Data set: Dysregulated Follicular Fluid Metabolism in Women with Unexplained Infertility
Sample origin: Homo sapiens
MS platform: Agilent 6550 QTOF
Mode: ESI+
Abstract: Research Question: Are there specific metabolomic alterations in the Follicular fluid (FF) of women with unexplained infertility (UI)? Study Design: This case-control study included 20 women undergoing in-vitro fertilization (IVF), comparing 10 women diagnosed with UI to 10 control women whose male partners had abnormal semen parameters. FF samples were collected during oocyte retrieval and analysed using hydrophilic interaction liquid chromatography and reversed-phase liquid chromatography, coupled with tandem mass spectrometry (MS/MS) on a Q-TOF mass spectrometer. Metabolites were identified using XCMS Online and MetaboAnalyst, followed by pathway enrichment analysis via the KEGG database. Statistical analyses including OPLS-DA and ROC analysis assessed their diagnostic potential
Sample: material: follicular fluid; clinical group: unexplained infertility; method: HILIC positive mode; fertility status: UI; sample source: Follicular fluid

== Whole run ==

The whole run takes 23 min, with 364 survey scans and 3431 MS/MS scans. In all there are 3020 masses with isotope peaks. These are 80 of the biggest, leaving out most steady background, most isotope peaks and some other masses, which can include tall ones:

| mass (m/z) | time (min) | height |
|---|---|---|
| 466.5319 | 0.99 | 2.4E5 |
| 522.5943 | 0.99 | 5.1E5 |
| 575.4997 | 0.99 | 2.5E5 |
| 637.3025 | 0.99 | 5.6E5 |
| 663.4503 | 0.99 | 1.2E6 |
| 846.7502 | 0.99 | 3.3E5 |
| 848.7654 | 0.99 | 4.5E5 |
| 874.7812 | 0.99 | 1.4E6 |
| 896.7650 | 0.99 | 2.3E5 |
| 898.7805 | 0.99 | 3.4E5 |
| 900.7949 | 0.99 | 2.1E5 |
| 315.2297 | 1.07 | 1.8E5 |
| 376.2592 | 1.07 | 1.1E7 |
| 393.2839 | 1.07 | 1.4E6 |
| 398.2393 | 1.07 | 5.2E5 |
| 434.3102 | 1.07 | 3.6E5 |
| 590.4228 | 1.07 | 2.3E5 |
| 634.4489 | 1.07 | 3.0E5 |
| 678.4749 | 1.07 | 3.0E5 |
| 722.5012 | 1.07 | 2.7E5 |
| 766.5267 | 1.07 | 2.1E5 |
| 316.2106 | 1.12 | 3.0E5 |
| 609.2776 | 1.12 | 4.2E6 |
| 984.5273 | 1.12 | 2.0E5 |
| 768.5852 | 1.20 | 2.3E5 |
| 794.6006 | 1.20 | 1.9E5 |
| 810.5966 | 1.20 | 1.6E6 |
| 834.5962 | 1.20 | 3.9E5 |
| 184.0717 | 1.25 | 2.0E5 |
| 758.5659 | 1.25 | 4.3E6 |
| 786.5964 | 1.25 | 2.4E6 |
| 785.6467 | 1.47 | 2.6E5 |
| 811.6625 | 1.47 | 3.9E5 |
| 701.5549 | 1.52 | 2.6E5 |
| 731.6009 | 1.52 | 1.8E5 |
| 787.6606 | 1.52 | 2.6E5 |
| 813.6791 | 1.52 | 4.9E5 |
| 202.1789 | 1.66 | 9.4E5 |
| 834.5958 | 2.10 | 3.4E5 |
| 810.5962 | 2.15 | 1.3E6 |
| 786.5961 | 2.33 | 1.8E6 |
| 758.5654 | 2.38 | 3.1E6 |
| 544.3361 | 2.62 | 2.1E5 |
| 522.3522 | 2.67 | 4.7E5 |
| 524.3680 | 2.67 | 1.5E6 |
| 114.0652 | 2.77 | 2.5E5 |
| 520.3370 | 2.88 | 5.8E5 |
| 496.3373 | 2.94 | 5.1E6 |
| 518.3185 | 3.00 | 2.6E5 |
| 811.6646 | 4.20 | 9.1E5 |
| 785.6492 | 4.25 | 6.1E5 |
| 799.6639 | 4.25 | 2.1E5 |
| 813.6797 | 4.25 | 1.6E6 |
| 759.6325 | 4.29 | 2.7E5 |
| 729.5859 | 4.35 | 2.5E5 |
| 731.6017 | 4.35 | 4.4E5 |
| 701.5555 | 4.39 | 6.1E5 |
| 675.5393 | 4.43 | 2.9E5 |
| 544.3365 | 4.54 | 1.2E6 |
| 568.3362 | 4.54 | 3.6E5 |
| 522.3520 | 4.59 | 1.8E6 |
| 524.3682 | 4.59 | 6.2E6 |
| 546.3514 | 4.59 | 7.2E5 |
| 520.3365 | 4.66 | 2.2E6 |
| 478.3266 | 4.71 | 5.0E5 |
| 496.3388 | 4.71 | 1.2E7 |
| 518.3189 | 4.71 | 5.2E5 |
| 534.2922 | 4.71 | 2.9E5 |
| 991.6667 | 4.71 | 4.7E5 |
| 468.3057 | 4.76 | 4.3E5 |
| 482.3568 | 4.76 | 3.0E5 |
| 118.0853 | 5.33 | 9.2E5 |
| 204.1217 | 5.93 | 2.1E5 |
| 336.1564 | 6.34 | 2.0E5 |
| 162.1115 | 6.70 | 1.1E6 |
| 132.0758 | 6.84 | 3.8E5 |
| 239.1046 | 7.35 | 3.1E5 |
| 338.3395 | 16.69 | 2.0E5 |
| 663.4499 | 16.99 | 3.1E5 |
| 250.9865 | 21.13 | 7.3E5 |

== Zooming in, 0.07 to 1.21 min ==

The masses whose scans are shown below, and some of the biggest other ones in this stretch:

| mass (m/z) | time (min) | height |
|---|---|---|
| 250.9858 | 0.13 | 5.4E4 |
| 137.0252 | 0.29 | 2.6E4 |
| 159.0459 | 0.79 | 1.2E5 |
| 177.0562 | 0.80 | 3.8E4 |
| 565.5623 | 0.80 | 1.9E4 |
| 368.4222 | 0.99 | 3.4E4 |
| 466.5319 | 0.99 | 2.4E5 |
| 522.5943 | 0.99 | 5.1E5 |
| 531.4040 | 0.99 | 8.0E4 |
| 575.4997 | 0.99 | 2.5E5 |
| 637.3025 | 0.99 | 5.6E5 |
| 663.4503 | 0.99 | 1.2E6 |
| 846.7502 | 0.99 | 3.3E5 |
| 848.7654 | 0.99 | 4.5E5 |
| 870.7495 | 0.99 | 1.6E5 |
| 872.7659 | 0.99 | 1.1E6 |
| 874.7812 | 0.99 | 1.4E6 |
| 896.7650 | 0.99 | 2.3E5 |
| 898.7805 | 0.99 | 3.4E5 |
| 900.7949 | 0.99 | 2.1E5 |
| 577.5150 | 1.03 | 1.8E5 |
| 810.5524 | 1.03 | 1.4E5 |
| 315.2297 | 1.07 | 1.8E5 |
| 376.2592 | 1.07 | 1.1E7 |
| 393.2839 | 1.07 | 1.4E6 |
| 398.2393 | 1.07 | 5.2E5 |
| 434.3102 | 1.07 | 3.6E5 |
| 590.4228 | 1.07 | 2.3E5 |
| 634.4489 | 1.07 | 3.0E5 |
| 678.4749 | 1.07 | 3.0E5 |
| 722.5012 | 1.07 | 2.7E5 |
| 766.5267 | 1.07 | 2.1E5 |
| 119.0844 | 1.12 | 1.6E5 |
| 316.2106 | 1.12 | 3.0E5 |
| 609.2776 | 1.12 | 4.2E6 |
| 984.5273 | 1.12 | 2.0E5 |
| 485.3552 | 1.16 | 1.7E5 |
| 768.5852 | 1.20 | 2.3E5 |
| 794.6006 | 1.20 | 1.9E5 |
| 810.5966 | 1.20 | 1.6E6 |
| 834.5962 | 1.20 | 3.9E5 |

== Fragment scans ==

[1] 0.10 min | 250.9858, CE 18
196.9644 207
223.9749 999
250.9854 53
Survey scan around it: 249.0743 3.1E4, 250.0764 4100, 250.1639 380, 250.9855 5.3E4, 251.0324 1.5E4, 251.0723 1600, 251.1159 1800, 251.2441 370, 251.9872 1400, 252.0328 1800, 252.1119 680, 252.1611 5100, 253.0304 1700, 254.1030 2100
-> Reads as inorganic or metal-containing ion.

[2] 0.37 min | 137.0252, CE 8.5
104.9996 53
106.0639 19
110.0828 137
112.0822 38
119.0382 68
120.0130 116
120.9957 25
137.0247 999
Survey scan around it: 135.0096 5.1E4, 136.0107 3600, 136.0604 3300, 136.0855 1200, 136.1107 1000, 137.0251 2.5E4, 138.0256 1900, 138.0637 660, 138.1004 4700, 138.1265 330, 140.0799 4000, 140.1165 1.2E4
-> Precursor loses CH4O to 104.9996.

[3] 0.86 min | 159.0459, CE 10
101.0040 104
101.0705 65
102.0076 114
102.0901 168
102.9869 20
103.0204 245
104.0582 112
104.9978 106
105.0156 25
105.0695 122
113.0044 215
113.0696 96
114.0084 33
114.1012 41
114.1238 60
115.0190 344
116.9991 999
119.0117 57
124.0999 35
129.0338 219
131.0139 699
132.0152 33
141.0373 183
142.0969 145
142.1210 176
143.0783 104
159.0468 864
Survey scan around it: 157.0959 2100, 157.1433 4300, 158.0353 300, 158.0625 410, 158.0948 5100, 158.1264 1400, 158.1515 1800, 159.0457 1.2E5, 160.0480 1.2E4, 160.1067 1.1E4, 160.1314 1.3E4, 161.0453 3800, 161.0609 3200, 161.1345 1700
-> Precursor loses C2H4 to 131.0139, C3H6 to 116.9991, C2H6O to 113.0044. By mass alone: 113.0696 C5H9N2O+.

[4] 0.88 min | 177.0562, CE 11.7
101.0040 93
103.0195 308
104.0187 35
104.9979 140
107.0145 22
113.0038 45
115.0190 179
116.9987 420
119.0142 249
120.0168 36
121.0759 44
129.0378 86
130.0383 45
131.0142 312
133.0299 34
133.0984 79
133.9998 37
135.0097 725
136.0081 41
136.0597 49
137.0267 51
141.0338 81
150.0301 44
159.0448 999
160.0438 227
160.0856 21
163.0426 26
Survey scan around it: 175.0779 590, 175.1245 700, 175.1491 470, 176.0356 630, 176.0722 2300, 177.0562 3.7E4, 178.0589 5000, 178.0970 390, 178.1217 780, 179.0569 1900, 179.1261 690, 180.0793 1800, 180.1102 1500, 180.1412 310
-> Probably not a sample metabolite as such: aluminium adduct ion, AlC5H12NO4+.

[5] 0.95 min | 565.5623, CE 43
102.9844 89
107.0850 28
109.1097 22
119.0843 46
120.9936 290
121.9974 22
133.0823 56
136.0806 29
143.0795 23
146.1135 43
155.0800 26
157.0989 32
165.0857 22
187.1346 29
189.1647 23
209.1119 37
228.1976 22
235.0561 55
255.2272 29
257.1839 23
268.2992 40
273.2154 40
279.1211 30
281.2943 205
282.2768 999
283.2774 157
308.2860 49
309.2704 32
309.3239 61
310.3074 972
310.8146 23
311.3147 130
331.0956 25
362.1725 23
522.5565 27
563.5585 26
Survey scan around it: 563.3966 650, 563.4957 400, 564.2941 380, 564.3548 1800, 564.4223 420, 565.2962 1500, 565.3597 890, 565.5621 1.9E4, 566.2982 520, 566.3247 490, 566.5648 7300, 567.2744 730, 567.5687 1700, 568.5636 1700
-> [M+H]+ of C36H72N2O2; a weak lead is N-[2-(hexadecanoylamino)ethyl]octadecanamide, CCCCCCCCCCCCCCCCCC(=O)NCCNC(=O)CCCCCCCCCCCCCCC or something close to it. A better scan would help confirm this.
Peak formulas, by exact mass:
m/z 310.3074 C20H40NO+
m/z 309.3239 C20H41N2+
m/z 282.2768 C18H36NO+
m/z 119.0843 C9H11+

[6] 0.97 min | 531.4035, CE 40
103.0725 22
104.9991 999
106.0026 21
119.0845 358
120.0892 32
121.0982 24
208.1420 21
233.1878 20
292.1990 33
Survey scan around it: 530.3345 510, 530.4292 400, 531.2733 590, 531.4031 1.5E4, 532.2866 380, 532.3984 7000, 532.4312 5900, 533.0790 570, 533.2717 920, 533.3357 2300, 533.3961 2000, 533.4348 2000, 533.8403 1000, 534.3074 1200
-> Ranked ion formulas (unconfirmed): C30H59O5S+, score 0.18. By mass alone: 119.0845 C9H11+.

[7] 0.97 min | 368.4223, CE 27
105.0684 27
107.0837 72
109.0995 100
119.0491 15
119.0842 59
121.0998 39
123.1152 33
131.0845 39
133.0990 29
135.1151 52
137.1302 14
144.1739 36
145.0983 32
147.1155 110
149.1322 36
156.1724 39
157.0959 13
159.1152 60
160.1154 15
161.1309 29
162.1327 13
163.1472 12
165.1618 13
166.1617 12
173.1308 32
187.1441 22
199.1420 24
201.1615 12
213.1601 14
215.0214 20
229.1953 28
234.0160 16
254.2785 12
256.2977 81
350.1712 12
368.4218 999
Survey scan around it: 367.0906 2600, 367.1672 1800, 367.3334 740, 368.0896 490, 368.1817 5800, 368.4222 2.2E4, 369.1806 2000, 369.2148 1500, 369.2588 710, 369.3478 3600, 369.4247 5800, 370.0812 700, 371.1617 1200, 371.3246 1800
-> C25H54N+; most likely C25H54N as [M]+. No structure assigned.

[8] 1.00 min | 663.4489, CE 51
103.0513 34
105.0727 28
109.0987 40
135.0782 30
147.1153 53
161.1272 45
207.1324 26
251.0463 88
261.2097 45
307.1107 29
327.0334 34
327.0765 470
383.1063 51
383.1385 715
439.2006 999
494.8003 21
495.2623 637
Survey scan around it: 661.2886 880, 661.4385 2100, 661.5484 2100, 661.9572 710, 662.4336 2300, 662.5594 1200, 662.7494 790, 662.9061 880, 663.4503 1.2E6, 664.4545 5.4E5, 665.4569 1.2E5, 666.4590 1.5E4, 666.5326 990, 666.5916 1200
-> Composition C42H64O4P+; not identified further.

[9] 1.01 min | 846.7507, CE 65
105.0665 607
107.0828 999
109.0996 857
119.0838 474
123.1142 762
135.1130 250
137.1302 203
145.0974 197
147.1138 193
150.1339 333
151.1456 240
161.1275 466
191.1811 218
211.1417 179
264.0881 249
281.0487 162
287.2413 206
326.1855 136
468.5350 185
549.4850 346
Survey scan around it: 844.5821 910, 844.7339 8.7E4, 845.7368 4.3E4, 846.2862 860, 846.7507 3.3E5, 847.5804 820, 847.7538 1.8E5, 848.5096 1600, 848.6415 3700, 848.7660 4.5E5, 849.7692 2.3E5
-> Ion formula probably C53H100NO6+. A better scan would help confirm this. Much of the strong signal is not assigned to this ion.

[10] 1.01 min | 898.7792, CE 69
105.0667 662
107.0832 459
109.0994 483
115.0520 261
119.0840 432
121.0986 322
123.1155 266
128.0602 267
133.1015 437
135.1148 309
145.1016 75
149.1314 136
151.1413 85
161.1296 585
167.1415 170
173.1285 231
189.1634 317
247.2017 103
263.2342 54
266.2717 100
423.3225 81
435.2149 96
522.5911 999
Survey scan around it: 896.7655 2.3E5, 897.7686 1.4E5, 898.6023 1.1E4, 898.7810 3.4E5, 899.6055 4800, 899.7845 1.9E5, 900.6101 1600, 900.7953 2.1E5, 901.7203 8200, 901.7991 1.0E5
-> Composition C57H104NO6+; not identified further. A better scan would help confirm this.

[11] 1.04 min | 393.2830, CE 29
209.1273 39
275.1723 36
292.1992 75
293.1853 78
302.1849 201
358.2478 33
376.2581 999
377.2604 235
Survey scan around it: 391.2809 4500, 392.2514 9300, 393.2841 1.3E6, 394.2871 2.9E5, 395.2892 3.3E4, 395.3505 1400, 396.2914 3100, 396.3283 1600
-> Composition C21H37N4O3+; not identified further.

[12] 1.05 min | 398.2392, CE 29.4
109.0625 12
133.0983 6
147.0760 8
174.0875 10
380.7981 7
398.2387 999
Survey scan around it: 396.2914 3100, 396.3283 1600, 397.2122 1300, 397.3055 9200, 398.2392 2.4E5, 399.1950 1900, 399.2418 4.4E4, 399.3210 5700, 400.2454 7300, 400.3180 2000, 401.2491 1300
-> Tentatively CC(C)(C)C(=O)Nc1cc(NC(=O)C(C)(C)C)cc(NC(=O)C(C)(C)C)c1 (C21H33N3O3, [M+Na]+). This ion alone may not settle the call.
Peak formulas, by exact mass:
m/z 398.2387 C21H33N3NaO3+ precursor
m/z 174.0875 C9H13NNaO+
m/z 109.0625 C5H7N3+•

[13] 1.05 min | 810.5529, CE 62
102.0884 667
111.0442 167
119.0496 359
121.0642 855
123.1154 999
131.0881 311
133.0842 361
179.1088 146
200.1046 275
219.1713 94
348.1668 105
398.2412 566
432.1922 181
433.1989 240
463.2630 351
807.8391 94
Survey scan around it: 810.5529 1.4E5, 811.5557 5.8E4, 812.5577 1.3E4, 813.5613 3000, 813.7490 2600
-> By mass alone: 133.0842 C6H13O3+, 123.1154 C9H15+. Commonly read as 133.0842 (polyethylene glycol unit), though other structures fit.

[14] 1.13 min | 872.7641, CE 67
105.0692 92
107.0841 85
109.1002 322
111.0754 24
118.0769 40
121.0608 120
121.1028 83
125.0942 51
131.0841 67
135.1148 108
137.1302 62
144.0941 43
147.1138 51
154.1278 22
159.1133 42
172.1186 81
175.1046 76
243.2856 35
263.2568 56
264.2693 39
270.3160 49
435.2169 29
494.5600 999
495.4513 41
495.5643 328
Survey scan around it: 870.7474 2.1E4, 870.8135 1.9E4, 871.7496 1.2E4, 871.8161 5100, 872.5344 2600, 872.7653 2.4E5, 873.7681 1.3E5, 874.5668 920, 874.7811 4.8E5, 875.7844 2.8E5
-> Ion formula probably C55H102NO6+. Likely class: Glycerolipids.
Peak formulas, by exact mass:
m/z 495.4513 C35H59O+
m/z 494.5600 C34H72N+
m/z 135.1148 C10H15+
m/z 131.0841 C10H11+
m/z 125.0942 C8H13O+
m/z 109.1002 C8H13+
m/z 107.0841 C8H11+
m/z 105.0692 C8H9+

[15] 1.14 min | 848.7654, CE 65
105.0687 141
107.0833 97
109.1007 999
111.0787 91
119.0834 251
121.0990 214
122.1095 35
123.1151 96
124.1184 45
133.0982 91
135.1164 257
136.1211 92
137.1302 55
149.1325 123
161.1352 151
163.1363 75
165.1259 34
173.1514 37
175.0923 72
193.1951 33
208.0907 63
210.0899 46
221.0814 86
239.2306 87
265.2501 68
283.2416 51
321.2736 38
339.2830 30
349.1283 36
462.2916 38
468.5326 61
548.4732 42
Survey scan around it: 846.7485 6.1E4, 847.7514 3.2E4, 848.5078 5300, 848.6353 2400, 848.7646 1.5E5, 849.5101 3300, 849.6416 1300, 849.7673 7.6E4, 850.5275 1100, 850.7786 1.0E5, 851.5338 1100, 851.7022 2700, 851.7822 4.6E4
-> Ion formula probably C53H102NO6+.
Peak formulas, by exact mass:
m/z 265.2501 C18H33O+
m/z 210.0899 C14H12NO+
m/z 137.1302 C10H17+
m/z 135.1164 C10H15+
m/z 123.1151 C9H15+
m/z 119.0834 C9H11+
m/z 111.0787 C7H11O+
m/z 109.1007 C8H13+
m/z 105.0687 C8H9+

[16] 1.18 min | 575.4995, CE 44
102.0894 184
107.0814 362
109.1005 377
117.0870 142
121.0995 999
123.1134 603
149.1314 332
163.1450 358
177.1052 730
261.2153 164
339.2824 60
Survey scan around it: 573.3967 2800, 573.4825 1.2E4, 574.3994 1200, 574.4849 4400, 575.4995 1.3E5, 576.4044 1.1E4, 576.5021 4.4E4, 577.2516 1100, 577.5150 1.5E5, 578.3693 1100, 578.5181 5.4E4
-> Ion formula probably C37H67O4+. Much of the strong signal is not assigned to this ion.

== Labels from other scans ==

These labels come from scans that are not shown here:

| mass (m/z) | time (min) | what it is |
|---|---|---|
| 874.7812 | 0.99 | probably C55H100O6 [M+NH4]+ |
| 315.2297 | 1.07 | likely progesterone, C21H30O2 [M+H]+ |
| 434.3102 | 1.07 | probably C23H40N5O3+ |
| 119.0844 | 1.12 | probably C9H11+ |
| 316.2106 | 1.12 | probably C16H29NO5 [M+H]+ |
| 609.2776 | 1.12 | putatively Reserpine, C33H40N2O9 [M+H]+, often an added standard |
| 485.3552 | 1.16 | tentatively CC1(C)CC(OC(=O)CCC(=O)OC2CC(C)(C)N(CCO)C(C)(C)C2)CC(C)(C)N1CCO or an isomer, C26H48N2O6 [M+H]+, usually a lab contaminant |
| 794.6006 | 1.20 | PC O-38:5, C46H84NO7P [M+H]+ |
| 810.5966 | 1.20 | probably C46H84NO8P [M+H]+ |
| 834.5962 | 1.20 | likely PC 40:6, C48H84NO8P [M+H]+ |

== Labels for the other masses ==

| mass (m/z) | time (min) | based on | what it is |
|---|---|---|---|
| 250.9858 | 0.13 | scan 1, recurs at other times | probably an inorganic or metal-containing ion (perhaps background, or a peak's tail) |
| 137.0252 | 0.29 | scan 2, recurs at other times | unknown (perhaps background, or a peak's tail) |
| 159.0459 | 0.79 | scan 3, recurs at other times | unknown (perhaps background, or a peak's tail) |
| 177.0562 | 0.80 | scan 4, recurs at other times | probably an aluminium adduct ion (perhaps background, or a peak's tail) |
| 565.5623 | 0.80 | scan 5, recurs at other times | tentatively N-[2-(hexadecanoylamino)ethyl]octadecanamide or an isomer, C36H72N2O2 [M+H]+, usually a lab contaminant (perhaps background, or a peak's tail) |
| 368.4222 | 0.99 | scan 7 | probably C25H54N [M]+ |
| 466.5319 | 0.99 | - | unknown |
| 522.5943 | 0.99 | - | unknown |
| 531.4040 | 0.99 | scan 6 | unknown |
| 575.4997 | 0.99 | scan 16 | tentatively C37H67O4+ (the spectrum may be mixed) |
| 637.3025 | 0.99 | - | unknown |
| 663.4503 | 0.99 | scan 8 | probably C42H64O4P+ |
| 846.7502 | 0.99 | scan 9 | tentatively C53H100NO6+ (the spectrum may be mixed) |
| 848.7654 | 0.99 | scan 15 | tentatively C53H102NO6+ |
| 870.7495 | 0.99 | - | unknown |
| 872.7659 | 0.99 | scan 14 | tentatively C55H102NO6+ |
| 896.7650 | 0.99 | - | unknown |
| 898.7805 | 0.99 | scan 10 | probably C57H104NO6+ |
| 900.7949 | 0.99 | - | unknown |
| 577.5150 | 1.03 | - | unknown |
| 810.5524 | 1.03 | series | likely an ethoxylated polymer, in a series 44.026 Da apart in neutral mass |
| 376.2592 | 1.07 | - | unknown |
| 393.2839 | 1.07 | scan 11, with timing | probably [M+NH4]+ of the molecule that gives 398.2393 (C21H33N3O3), usually a lab contaminant |
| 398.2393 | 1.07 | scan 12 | tentatively CC(C)(C)C(=O)Nc1cc(NC(=O)C(C)(C)C)cc(NC(=O)C(C)(C)C)c1, C21H33N3O3 [M+Na]+, usually a lab contaminant |
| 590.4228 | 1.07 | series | likely an ethoxylated polymer, in a series 44.026 Da apart in neutral mass |
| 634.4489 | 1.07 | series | likely an ethoxylated polymer, in a series 44.026 Da apart in neutral mass |
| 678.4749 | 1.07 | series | likely an ethoxylated polymer, in a series 44.026 Da apart in neutral mass |
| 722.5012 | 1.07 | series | likely an ethoxylated polymer, in a series 44.026 Da apart in neutral mass |
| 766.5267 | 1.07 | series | likely an ethoxylated polymer, in a series 44.026 Da apart in neutral mass |
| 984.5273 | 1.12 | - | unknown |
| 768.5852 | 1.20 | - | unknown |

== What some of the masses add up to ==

- At 1.07 min, 2 masses probably come from one molecule, tentatively CC(C)(C)C(=O)Nc1cc(NC(=O)C(C)(C)C)cc(NC(=O)C(C)(C)C)c1 (C21H33N3O3), usually a lab contaminant: 398.2393 [M+Na]+ and 393.2839 [M+NH4]+.